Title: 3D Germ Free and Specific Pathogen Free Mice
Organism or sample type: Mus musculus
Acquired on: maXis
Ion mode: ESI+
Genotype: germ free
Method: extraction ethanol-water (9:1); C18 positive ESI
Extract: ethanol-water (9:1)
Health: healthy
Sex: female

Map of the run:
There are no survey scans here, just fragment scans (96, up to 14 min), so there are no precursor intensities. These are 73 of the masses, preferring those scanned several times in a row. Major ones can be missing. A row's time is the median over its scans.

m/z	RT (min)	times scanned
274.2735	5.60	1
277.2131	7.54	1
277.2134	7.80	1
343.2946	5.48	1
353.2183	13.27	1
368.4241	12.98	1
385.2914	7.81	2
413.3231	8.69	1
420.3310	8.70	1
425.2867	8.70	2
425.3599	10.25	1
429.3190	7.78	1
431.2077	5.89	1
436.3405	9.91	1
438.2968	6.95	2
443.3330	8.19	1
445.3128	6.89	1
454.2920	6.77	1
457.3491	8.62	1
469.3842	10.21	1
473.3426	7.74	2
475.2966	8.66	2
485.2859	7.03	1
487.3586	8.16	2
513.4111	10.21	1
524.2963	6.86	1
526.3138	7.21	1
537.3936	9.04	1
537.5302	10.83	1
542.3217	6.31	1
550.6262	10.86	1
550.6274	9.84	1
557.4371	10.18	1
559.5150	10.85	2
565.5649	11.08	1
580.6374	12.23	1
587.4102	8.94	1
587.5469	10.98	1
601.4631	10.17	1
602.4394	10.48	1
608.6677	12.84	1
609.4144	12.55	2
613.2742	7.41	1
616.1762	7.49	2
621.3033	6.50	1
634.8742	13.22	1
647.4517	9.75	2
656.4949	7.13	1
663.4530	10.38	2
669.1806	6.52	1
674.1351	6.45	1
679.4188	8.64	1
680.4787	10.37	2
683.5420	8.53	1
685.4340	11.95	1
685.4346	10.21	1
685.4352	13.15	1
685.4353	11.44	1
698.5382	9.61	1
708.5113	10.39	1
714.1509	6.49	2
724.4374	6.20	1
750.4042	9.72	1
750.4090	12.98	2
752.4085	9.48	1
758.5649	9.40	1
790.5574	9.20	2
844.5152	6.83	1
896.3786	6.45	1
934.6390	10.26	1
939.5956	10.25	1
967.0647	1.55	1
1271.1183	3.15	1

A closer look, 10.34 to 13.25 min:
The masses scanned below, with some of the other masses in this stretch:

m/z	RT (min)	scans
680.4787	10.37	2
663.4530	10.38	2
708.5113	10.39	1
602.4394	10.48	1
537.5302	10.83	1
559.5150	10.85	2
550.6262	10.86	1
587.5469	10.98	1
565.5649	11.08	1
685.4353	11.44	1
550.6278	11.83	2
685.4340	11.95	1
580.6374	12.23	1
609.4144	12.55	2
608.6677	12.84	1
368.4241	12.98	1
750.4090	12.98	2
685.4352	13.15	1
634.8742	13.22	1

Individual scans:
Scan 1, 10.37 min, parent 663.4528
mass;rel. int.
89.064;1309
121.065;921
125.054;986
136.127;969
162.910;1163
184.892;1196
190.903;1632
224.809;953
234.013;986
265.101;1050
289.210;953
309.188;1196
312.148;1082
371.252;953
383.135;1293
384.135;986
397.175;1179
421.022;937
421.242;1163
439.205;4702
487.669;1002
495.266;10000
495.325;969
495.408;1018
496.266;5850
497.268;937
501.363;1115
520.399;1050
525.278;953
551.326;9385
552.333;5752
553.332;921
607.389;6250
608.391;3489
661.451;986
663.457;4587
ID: [M+H]+ of C42H63O4P; best candidate, uncertain: Tris(2,4-di-tert-butylphenyl)phosphate, CC(C)(C)c1ccc(OP(=O)(Oc2ccc(C(C)(C)C)cc2C(C)(C)C)Oc2ccc(C(C)(C)C)cc2C(C)(C)C)c(C(C)(C)C)c1. (p = 0.60). Likely class: Organic phosphoric acids and derivatives.
Fragment ions: 121.065: C8H9O+; 265.101: C21H13+; 312.148: C16H25O4P+•; 439.205: C26H32O4P+; 495.266: C30H40O4P+; 551.326: C34H48O4P+; 552.333: C34H49O4P+•; 607.389: C38H56O4P+ (C4H8 lost)
Ranked candidates for C42H63O4P [M+H]+: Tris(2,4-di-tert-butylphenyl)phosphate, CC(C)(C)c1ccc(OP(=O)(Oc2ccc(C(C)(C)C)cc2C(C)(C)C)Oc2ccc(C(C)(C)C)cc2C(C)(C)C)c(C(C)(C)C)c1, p=0.60; something else, p=0.40

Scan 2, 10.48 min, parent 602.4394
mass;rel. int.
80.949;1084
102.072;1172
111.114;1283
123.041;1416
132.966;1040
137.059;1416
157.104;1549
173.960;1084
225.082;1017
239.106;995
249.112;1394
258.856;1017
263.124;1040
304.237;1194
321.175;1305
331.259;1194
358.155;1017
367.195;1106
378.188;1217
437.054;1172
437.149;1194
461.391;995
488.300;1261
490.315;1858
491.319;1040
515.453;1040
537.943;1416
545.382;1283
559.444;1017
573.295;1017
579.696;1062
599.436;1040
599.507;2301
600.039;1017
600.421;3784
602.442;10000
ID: Tentative composition C34H61NNaO6+. This scan alone may not settle the call.

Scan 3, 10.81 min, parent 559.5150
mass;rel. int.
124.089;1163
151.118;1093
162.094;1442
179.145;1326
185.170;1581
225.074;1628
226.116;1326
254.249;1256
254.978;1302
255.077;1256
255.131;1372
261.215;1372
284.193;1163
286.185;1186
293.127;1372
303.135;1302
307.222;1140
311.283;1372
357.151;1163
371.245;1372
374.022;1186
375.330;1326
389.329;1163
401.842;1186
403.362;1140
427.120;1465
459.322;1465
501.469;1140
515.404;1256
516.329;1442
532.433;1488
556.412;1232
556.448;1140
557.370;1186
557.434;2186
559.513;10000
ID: Tentative composition C34H68N2NaO2+. Another ion of the same compound would help confirm this. Some main peaks are unassigned, so the spectrum may be mixed.

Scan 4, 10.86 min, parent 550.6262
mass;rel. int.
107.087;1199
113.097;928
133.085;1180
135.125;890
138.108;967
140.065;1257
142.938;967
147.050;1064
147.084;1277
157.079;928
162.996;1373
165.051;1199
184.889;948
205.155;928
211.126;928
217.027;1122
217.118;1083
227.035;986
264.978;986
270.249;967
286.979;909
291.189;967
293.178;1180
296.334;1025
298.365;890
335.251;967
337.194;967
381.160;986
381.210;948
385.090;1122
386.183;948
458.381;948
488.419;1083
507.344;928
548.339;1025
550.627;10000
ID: Tentative composition C38H80N+. This scan alone may not settle the call. Some main peaks are unassigned, so the spectrum may be mixed.

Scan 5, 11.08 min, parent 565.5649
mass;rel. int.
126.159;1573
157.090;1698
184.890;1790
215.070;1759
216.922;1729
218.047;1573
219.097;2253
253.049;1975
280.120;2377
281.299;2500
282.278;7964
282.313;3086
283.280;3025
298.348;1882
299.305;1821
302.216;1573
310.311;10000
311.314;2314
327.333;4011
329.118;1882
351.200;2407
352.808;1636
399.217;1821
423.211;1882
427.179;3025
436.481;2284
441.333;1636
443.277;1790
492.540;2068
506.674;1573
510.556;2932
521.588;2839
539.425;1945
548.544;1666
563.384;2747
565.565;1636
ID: Tentative composition C36H73N2O2+. Some main peaks are unassigned, so the spectrum may be mixed.

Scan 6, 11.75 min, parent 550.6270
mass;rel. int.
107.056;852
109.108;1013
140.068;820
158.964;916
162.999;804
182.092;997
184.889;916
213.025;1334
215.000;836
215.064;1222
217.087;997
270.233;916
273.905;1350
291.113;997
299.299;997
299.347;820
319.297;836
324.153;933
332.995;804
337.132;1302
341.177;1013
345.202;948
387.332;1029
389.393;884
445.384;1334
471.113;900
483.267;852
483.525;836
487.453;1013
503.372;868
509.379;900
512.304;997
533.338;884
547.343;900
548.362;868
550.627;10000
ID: Tentative composition C38H80N+.

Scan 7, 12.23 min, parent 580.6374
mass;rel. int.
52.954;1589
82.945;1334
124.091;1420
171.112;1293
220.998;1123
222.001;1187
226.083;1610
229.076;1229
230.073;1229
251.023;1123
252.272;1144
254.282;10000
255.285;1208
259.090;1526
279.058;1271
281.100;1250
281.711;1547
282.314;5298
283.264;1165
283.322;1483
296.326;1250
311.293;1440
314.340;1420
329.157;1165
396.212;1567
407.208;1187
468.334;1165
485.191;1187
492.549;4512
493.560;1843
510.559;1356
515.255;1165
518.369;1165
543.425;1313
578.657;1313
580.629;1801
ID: Tentative composition C39H82NO+. Some main peaks are unassigned, so the spectrum may be mixed.

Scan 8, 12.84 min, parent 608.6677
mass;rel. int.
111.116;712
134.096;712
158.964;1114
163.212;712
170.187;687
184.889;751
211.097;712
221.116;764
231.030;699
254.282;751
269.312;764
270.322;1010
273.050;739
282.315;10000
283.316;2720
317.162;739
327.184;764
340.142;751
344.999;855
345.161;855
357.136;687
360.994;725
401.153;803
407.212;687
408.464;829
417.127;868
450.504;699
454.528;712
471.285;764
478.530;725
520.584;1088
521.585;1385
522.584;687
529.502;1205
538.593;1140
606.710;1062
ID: Tentative composition C41H86NO+. This scan alone may not settle the call. (p = 0.66).
Fragment ions: 111.116: C8H15+; 282.315: C19H40N+; 450.504: C31H64N+; 520.584: C36H74N+ (C5H12O lost); 538.593: C36H76NO+ (C5H10 lost)

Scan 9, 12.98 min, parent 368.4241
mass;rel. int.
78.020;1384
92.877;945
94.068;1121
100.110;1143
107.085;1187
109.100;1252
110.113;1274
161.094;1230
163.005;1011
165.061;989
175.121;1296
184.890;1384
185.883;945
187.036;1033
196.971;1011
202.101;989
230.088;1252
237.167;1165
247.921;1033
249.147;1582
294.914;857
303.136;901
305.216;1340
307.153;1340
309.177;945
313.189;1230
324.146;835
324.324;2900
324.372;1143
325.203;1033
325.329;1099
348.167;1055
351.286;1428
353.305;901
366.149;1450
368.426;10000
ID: Tentative composition C25H54N+. Some main peaks are unassigned, so the spectrum may be mixed.

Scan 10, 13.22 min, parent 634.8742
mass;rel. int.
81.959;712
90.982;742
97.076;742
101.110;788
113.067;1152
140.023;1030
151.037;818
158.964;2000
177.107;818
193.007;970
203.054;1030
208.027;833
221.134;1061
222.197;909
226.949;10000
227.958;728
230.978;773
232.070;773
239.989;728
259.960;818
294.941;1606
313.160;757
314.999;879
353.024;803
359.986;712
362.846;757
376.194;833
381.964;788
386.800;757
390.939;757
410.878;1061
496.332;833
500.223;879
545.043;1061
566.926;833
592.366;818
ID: Reads as salt cluster ion. This scan alone may not settle the call. (p = 0.78)

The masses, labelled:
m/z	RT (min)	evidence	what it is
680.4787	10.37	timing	probably [M+NH4]+ of the molecule that gives 663.4530 (tentatively Tris(2,4-di-tert-butylphenyl)phosphate), usually a lab contaminant
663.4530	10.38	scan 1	tentatively Tris(2,4-di-tert-butylphenyl)phosphate, C42H63O4P [M+H]+, usually a lab contaminant
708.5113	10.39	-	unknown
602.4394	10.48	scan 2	tentatively C34H61NNaO6+
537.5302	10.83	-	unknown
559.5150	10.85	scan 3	tentatively C34H68N2NaO2+ (the spectrum may be mixed)
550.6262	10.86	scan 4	tentatively C38H80N+ (the spectrum may be mixed)
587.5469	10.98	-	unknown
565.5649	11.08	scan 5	tentatively C36H73N2O2+ (the spectrum may be mixed)
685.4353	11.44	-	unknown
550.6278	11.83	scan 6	tentatively C38H80N+
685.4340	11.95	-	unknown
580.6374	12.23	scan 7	tentatively C39H82NO+ (the spectrum may be mixed)
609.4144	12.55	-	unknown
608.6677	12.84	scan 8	tentatively C41H86NO+
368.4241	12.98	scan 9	tentatively C25H54N+ (the spectrum may be mixed)
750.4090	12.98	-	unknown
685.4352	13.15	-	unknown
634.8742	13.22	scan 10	probably a salt cluster ion

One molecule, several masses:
- At 10.38 min, 2 masses probably come from one molecule, tentatively Tris(2,4-di-tert-butylphenyl)phosphate (C42H63O4P), usually a lab contaminant: 663.4530 [M+H]+ and 680.4787 [M+NH4]+.